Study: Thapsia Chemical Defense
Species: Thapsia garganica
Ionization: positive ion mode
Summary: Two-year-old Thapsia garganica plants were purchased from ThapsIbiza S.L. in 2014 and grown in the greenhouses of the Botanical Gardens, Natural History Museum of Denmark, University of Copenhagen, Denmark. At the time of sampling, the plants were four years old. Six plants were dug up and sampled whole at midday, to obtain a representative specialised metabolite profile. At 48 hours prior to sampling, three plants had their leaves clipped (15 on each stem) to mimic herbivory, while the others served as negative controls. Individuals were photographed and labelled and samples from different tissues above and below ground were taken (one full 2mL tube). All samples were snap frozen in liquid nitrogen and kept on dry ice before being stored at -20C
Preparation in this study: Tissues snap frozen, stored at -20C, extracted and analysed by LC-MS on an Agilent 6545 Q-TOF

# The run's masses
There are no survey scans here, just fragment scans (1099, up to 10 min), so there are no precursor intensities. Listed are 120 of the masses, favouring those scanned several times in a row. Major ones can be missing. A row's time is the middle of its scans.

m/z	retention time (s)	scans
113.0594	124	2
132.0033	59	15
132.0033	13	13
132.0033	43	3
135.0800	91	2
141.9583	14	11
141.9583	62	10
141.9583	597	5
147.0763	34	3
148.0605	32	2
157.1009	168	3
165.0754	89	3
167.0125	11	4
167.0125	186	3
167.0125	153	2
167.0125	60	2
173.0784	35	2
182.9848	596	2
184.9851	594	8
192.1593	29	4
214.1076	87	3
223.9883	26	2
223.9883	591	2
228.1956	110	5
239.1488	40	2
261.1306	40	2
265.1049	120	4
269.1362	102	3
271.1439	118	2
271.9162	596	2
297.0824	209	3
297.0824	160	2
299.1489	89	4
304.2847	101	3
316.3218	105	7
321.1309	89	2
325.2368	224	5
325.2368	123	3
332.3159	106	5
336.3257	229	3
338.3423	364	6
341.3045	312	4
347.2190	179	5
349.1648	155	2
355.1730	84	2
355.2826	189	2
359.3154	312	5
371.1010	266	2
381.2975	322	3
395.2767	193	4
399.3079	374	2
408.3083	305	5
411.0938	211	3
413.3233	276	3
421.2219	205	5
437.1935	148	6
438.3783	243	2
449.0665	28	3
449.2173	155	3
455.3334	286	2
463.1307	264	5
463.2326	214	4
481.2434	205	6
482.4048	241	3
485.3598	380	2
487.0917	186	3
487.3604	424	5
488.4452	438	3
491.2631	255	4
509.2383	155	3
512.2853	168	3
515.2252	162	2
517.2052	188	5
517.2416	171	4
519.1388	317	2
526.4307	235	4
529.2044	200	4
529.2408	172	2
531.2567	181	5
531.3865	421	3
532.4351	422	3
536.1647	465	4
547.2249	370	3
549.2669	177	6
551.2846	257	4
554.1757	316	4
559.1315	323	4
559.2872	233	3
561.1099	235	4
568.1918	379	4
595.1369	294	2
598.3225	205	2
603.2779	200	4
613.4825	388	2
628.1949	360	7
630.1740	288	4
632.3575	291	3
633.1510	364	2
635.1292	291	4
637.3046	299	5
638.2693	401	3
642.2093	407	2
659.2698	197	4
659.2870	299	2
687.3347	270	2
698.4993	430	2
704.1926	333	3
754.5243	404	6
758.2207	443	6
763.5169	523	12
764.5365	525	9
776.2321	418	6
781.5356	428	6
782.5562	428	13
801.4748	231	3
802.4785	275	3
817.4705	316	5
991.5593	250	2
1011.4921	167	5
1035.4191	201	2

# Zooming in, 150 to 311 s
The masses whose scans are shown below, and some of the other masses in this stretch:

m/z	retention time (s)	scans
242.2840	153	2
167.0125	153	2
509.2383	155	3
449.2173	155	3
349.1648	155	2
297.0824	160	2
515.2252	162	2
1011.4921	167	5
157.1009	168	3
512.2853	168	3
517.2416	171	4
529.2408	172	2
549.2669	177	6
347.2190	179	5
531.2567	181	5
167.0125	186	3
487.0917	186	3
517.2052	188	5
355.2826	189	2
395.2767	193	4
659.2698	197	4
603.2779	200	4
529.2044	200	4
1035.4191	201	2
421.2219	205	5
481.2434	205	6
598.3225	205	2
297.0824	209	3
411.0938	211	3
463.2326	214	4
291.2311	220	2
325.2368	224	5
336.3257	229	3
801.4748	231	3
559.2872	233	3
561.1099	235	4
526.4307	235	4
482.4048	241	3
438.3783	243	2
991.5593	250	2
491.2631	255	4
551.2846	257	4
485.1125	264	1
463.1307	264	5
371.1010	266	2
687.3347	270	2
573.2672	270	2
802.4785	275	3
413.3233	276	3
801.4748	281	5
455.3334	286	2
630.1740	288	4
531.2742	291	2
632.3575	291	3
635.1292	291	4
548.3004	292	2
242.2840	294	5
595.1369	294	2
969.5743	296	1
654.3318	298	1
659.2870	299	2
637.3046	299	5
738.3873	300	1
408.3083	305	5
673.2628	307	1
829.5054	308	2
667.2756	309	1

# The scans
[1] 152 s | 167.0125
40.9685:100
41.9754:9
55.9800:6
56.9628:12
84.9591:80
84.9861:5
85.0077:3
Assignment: Likely inorganic or metal-containing ion.

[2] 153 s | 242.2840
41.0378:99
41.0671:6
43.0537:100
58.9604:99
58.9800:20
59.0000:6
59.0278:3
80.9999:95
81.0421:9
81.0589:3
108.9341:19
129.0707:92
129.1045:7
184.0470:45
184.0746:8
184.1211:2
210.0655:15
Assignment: Ion formula C16H36N+; adduct and structure open. Much of the strong signal is not assigned to this ion.

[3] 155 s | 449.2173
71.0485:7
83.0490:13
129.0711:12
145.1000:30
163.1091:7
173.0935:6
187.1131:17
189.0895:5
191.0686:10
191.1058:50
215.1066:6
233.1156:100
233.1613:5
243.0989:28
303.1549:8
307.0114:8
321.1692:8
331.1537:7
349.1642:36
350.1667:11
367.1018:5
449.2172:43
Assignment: Tentative composition C24H33O8+.
Peaks:
  71.0485 C4H7O+
  83.0490 C5H7O+
  145.1000 C11H13+
  189.0895 C12H13O2+
  191.0686 C11H11O3+
  191.1058 C12H15O2+
  215.1066 C14H15O2+
  233.1156 C14H17O3+
  321.1692 C18H25O5+
  331.1537 C19H23O5+
  349.1642 C19H25O6+
  449.2172 precursor

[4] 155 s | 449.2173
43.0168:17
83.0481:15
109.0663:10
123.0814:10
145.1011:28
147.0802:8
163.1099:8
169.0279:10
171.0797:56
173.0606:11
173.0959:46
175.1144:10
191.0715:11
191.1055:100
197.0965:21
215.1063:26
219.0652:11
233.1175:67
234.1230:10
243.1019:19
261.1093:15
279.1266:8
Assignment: Tentative composition C24H33O8+. A better scan would help confirm this.
Structure candidates for C24H32O8 [M+H]+, most likely first:
  10% C=C1C(=O)OC2CC(C)C=CC(=O)C(C)(O)C(OC(=O)C3CC3)C(OC(=O)CC(C)C)C12
  8% C=C(C)C(=O)OC1C2C(=C)C(=O)OC2CC(C)C=CC(=O)C(C)(O)C1OC(=O)CC(C)C
  82% none of these
Peaks:
  43.0168 C2H3O+
  83.0481 C5H7O+
  145.1011 C11H13+
  147.0802 C10H11O+
  171.0797 C12H11O+
  173.0959 C12H13O+
  191.1055 C12H15O2+
  197.0965 C14H13O+
  215.1063 C14H15O2+
  219.0652 C12H11O4+
  233.1175 C14H17O3+
  243.1019 C15H15O3+

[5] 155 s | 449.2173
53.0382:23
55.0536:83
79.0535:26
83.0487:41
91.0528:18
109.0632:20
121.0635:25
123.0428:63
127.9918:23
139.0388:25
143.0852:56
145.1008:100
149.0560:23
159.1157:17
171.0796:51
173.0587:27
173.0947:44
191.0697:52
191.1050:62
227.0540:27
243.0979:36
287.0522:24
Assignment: Tentative composition C24H33O8+.
Peaks:
  53.0382 C4H5+
  55.0536 C4H7+
  79.0535 C6H7+
  83.0487 C5H7O+
  91.0528 C7H7+
  121.0635 C8H9O+
  123.0428 C7H7O2+
  139.0388 C7H7O3+
  143.0852 C11H11+
  145.1008 C11H13+
  159.1157 C12H15+
  171.0796 C12H11O+
  173.0587 C11H9O2+
  173.0947 C12H13O+
  191.0697 C11H11O3+
  191.1050 C12H15O2+
  227.0540 C10H11O6+

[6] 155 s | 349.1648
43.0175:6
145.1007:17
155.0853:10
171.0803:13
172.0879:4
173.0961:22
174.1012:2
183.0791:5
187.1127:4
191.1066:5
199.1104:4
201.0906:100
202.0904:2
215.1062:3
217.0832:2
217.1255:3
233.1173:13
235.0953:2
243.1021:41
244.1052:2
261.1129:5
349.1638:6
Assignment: Likely formula C19H24O6 ([M+H]+, ion C19H25O6+).
Peaks:
  43.0175 C2H3O+
  145.1007 C11H13+
  155.0853 C12H11+
  171.0803 C12H11O+
  173.0961 C12H13O+
  183.0791 C13H11O+
  191.1066 C12H15O2+
  201.0906 C13H13O2+
  233.1173 C14H17O3+
  243.1021 C15H15O3+
  261.1129 C15H17O4+ loss of C4H8O2
  349.1638 precursor

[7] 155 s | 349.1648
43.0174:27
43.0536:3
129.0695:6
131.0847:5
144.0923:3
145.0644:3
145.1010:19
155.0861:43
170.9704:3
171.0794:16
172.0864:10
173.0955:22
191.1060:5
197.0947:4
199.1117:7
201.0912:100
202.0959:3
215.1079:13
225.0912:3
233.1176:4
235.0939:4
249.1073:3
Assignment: Tentative composition C19H25O6+.
Peaks:
  43.0174 C2H3O+
  129.0695 C10H9+
  131.0847 C10H11+
  145.1010 C11H13+
  155.0861 C12H11+
  171.0794 C12H11O+
  173.0955 C12H13O+
  191.1060 C12H15O2+
  199.1117 C14H15O+
  201.0912 C13H13O2+

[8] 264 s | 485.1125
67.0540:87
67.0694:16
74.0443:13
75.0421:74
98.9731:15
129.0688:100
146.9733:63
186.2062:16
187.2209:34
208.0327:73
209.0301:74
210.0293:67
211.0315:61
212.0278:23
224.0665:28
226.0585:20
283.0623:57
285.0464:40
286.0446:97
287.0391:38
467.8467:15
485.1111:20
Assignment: Tentative composition C23H21F3N2NaO3S+. Another ion of the same compound would help confirm this.
Peaks:
  67.0540 C5H7+
  485.1111 precursor

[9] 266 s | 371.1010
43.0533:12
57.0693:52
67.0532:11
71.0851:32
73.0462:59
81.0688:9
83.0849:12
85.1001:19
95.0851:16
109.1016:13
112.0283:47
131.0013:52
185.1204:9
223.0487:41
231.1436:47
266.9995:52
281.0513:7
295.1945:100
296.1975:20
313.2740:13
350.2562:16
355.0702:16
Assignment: Likely metal adduct ion.

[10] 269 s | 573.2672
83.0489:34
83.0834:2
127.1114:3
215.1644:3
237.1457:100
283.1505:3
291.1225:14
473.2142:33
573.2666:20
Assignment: Likely Neohelmanthicin B, CC=C(C)C(=O)OC(c1cc(OC)c2c(c1)OCO2)C(C)OC(=O)C(C)(O)C(C)OC(=O)CCCCCCC (C29H42O10, [M+Na]+). Class: Benzodioxoles.
Structure candidates for C29H42O10 [M+Na]+, most likely first:
  71% Neohelmanthicin B, CC=C(C)C(=O)OC(c1cc(OC)c2c(c1)OCO2)C(C)OC(=O)C(C)(O)C(C)OC(=O)CCCCCCC
  29% none of these
Peaks:
  83.0489 C5H7O+ from *C(=O)C(C)=CC
  237.1457 C12H22NaO3+
  291.1225 C16H19O5+ from *C(C)C(OC(=O)C(C)=CC)c1cc(OC)c2c(c1)OCO2
  573.2666 precursor

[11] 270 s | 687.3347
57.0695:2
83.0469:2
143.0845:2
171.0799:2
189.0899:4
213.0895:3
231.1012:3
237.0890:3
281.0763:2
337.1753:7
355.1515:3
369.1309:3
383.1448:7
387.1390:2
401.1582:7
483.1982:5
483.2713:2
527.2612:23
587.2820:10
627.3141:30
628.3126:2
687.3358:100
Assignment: Tentatively CC=C(C)C(=O)OC1C(C)=C2C(C1OC(=O)CCCCCCC)C(C)(OC(C)=O)CC(OC(=O)C(C)CC)C1(O)C2OC(=O)C1(C)O or a related isomer (C35H52O12, [M+Na]+). Class: Carboxylic acids and derivatives.
Structure candidates for C35H52O12 [M+Na]+, most likely first:
  22% CC=C(C)C(=O)OC1C(C)=C2C(C1OC(=O)CCCCCCC)C(C)(OC(C)=O)CC(OC(=O)C(C)CC)C1(O)C2OC(=O)C1(C)O
  7% CC=C(C)C(=O)OC1C(C)=C2C(C1OC(=O)CCCC(C)CC)C(C)(OC(C)=O)CC(OC(=O)C(C)CC)C1(O)C2OC(=O)C1(C)O
  3% CC=C(C)C(=O)OC1C(C)=C2C(C1OC(=O)CCCCC(C)C)C(C)(OC(C)=O)CC(OC(=O)C(C)CC)C1(O)C2OC(=O)C1(C)O
  68% none of these
Peaks:
  57.0695 C4H9+
  83.0469 C3H8NaO+
  143.0845 C11H11+
  171.0799 C12H11O+
  189.0899 C12H13O2+
  231.1012 C14H15O3+
  281.0763 C15H14NaO4+
  337.1753 C20H26NaO3+
  383.1448 C20H24NaO6+
  387.1390 C19H24NaO7+
  483.1982 C25H32NaO8+
  687.3358 precursor

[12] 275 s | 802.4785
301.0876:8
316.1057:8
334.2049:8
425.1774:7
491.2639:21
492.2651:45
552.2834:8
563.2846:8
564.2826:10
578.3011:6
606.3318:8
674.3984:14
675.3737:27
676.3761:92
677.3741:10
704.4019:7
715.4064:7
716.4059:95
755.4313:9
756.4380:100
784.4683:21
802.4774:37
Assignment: Mass differences fit H2O to 784.4683, C2H6O to 756.4380.

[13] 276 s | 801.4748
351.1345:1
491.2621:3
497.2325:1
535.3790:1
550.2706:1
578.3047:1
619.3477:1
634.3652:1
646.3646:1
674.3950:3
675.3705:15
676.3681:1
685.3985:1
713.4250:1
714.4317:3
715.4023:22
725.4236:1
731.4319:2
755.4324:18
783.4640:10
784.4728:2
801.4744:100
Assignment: Mass differences fit H2O to 783.4640, C2H6O to 755.4324.

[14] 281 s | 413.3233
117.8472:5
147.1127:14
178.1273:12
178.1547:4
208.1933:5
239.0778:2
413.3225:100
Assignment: Tentative composition C22H46NaO5+. A better scan would help confirm this.

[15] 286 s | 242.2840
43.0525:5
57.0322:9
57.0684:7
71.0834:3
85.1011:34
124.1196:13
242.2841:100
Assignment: Ion formula C16H36N+; adduct and structure open.

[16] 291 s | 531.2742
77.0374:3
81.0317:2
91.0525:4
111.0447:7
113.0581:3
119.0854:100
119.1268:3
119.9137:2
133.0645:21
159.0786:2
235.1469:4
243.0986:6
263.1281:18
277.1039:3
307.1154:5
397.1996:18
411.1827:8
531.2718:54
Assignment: Tentative composition C33H39O6+. Another ion of the same compound would help confirm this.
Peaks:
  111.0447 C6H7O2+
  119.0854 C9H11+
  133.0645 C9H9O+
  235.1469 C18H19+
  263.1281 C15H19O4+
  307.1154 C16H19O6+
  397.1996 C24H29O5+
  531.2718 precursor

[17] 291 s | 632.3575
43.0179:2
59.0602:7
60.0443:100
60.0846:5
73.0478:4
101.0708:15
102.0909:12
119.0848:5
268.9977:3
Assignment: By mass alone: 101.0708 C4H9N2O+, 60.0443 C2H6NO+, 59.0602 C2H7N2+.

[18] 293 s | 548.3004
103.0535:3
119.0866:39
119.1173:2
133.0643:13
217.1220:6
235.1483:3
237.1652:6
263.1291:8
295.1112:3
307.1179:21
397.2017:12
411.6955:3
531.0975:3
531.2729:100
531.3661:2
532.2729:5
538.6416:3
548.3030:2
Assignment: Likely formula C33H38O6 ([M+NH4]+, ion C33H42NO6+).
Peaks:
  133.0643 C9H9O+
  217.1220 C14H17O2+
  307.1179 C16H19O6+
  397.2017 C24H29O5+
  531.2729 C33H39O6+ loss of NH3
  548.3030 precursor

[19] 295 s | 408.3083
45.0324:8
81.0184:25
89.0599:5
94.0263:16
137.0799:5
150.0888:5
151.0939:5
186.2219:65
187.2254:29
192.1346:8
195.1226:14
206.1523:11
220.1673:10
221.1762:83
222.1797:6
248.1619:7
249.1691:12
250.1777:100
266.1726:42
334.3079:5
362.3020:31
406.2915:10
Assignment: Tentative formulas, best first: C24H42NO4+ 0.47. Mass differences fit CH2O2 to 362.3020. By mass alone: 89.0599 C4H9O2+, 45.0324 C2H5O+.

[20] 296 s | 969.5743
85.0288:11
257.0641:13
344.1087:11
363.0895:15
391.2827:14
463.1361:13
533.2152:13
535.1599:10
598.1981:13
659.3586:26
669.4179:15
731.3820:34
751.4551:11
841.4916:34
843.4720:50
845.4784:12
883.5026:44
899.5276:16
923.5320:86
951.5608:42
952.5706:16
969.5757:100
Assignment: Mass differences fit H2O to 951.5608, C2H6O to 923.5320. By mass alone: 85.0288 C4H5O2+.

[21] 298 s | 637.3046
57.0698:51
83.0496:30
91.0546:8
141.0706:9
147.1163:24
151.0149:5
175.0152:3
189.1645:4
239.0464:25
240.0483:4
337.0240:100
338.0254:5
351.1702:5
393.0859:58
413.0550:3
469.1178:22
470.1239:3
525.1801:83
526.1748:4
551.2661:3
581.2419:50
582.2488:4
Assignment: Likely formula C33H50O8P2 ([M+H]+, ion C33H51O8P2+).
Structure candidates for C33H50O8P2 [M+H]+, most likely first:
  48% CC(C)(C)c1ccc(OP2(=O)OCC3(CO2)COP(=O)(Oc2ccc(C(C)(C)C)cc2C(C)(C)C)OC3)c(C(C)(C)C)c1
  52% none of these
Peaks:
  57.0698 C4H9+
  83.0496 C5H7O+
  91.0546 C7H7+
  141.0706 C11H9+
  147.1163 C11H15+
  151.0149 C4H8O4P+
  239.0464 C11H12O4P+
  393.0859 C15H23O8P2+
  469.1178 C21H27O8P2+
  525.1801 C25H35O8P2+
  581.2419 C29H43O8P2+ loss of C4H8

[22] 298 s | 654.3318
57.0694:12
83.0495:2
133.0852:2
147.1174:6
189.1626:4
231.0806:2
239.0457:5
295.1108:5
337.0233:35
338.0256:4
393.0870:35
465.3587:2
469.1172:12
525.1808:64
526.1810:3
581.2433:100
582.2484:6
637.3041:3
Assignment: Appears at about the same time as scan 21, and together they fit one molecule, C33H50O8P2, as [M+H]+ there and [M+NH4]+ here. Likely CC(C)(C)c1ccc(OP2(=O)OCC3(CO2)COP(=O)(Oc2ccc(C(C)(C)C)cc2C(C)(C)C)OC3)c(C(C)(C)C)c1 (C33H50O8P2, [M+NH4]+).
Structure candidates for C33H50O8P2 [M+NH4]+, most likely first:
  71% CC(C)(C)c1ccc(OP2(=O)OCC3(CO2)COP(=O)(Oc2ccc(C(C)(C)C)cc2C(C)(C)C)OC3)c(C(C)(C)C)c1
  29% none of these
Peaks:
  57.0694 C4H9+ from *C(C)(C)C
  147.1174 C11H15+
  239.0457 C11H12O4P+
  295.1108 C22H15O+
  393.0870 C15H23O8P2+
  469.1172 C21H27O8P2+
  525.1808 C25H35O8P2+
  581.2433 C29H43O8P2+ loss of C4H11N

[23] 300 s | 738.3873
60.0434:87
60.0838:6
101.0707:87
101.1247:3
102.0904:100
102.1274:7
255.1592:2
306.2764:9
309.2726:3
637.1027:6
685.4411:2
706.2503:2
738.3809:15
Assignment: By mass alone: 102.1274 C6H16N+, 101.0707 C4H9N2O+, 60.0434 C2H6NO+.

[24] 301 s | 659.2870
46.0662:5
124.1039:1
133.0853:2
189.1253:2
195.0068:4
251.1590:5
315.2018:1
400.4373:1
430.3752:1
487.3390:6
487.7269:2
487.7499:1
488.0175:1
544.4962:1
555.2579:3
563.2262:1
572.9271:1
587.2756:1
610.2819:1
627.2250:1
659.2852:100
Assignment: Appears at about the same time as scan 22, and the two masses fit one molecule, C33H50O8P2, as [M+NH4]+ there and [M+Na]+ here. So this ion is probably C33H50NaO8P2+.

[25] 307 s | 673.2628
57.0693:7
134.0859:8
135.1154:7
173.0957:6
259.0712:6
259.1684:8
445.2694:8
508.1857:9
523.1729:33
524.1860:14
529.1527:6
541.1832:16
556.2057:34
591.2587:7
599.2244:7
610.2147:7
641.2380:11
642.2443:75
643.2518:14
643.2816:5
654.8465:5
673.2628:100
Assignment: Tentative composition C36H42NaO11+.
Peaks:
  57.0693 C4H9+
  135.1154 C10H15+
  173.0957 C12H13O+
  259.0712 C16H12NaO2+
  259.1684 C17H23O2+
  508.1857 C30H29NaO6+•
  523.1729 C30H28NaO7+
  541.1832 C30H30NaO8+
  641.2380 C35H38NaO10+ loss of CH4O
  642.2443 C35H39NaO10+•
  643.2518 C35H40NaO10+ loss of CH2O
  673.2628 precursor

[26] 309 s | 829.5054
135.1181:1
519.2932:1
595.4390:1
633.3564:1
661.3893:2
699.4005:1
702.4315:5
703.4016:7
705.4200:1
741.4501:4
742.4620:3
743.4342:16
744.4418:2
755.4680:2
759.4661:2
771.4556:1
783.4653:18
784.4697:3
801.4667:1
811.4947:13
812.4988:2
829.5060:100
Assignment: Mass differences fit H2O to 811.4947, C2H6O to 783.4653.

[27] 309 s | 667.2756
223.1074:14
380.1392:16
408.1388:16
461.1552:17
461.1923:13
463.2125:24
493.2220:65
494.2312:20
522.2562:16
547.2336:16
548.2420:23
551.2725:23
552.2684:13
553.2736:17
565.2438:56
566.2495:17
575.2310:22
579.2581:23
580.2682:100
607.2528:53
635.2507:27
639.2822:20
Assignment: Likely formula C37H38N4O8 ([M+H]+, ion C37H39N4O8+). Class: Tetrapyrroles and derivatives. A better scan would help confirm this.
Peaks:
  223.1074 C11H15N2O3+
  380.1392 C24H18N3O2+
  408.1388 C18H22N3O8+
  494.2312 C32H32NO4+
  548.2420 C35H34NO5+
  552.2684 C33H36N4O4+•
  565.2438 C33H33N4O5+
  575.2310 C34H31N4O5+ loss of C3H8O3
  579.2581 C34H35N4O5+ loss of C3H4O3
  580.2682 C36H38NO6+ loss of CHN3O2
  607.2528 C35H35N4O6+ loss of C2H4O2
  635.2507 C36H35N4O7+ loss of CH4O
  639.2822 C36H39N4O7+ loss of CO

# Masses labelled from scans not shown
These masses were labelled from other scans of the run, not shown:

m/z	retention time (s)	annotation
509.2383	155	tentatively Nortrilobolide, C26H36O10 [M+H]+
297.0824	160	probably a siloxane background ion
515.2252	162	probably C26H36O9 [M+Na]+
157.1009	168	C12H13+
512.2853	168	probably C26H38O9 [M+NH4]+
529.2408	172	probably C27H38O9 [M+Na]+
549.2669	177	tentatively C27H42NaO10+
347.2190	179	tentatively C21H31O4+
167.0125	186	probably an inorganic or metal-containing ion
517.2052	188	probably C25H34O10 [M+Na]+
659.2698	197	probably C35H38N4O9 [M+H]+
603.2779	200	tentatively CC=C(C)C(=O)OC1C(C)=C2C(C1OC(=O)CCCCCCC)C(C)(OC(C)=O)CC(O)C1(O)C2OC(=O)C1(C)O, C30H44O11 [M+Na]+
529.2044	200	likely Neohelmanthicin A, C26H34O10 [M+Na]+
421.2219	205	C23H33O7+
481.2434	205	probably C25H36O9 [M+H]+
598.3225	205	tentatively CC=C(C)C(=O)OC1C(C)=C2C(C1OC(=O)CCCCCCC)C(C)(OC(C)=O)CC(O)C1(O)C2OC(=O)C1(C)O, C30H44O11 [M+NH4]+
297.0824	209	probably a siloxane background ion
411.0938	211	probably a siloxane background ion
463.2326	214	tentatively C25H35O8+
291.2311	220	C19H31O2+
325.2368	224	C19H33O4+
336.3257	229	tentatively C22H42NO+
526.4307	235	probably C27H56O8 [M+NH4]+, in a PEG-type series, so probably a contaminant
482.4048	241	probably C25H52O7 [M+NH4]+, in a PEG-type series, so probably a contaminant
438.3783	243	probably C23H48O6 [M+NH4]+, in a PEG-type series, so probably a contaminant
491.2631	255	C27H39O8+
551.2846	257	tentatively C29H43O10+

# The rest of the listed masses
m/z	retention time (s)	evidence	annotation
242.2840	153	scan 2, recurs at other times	probably C16H36N+ (the spectrum may be mixed) (perhaps background, or a peak's tail)
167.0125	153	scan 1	probably an inorganic or metal-containing ion
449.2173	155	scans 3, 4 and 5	tentatively C24H33O8+
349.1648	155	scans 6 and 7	probably C19H24O6 [M+H]+
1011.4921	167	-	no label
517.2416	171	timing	probably [M+Na]+ of the molecule that gives 512.2853 (C26H38O9)
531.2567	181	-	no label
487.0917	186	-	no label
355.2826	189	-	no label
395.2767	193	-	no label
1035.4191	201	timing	probably [2M+Na]+ of the molecule that gives 529.2044 (likely Neohelmanthicin A)
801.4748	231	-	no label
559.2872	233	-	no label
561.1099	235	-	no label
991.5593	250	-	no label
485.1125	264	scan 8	tentatively C23H21F3N2NaO3S+
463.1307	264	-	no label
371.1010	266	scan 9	probably a metal adduct ion
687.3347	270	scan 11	tentatively CC=C(C)C(=O)OC1C(C)=C2C(C1OC(=O)CCCCCCC)C(C)(OC(C)=O)CC(OC(=O)C(C)CC)C1(O)C2OC(=O)C1(C)O or an isomer, C35H52O12 [M+Na]+
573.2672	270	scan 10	likely Neohelmanthicin B, C29H42O10 [M+Na]+
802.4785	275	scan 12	no label
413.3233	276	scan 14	tentatively C22H46NaO5+
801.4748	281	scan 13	no label
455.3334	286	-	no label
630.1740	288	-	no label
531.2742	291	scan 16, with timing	probably [M+H]+ of the molecule that gives 548.3004 (C33H38O6)
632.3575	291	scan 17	no label
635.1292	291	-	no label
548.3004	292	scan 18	probably C33H38O6 [M+NH4]+
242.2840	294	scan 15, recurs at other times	probably C16H36N+ (perhaps background, or a peak's tail)
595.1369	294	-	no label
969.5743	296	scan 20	no label
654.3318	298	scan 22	likely CC(C)(C)c1ccc(OP2(=O)OCC3(CO2)COP(=O)(Oc2ccc(C(C)(C)C)cc2C(C)(C)C)OC3)c(C(C)(C)C)c1, C33H50O8P2 [M+NH4]+, usually a lab contaminant
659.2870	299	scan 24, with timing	probably [M+Na]+ of the molecule that gives 654.3318 (C33H50O8P2), usually a lab contaminant
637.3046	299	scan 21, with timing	probably [M+H]+ of the molecule that gives 654.3318 (C33H50O8P2), usually a lab contaminant
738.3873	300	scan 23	no label
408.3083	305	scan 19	no label
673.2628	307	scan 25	tentatively C36H42NaO11+
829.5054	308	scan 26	no label
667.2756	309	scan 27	probably C37H38N4O8 [M+H]+

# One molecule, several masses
- At 168 s, 2 masses probably come from one molecule, C26H38O9: 512.2853 [M+NH4]+ and 517.2416 [M+Na]+.
- At 200 s, 2 masses probably come from one molecule, likely Neohelmanthicin A (C26H34O10): 529.2044 [M+Na]+ and 1035.4191 [2M+Na]+.
- At 292 s, 2 masses probably come from one molecule, C33H38O6: 548.3004 [M+NH4]+ and 531.2742 [M+H]+.
- At 298 s, 3 masses probably come from one molecule, likely CC(C)(C)c1ccc(OP2(=O)OCC3(CO2)COP(=O)(Oc2ccc(C(C)(C)C)cc2C(C)(C)C)OC3)c(C(C)(C)C)c1 (C33H50O8P2), usually a lab contaminant: 654.3318 [M+NH4]+, 637.3046 [M+H]+ and 659.2870 [M+Na]+.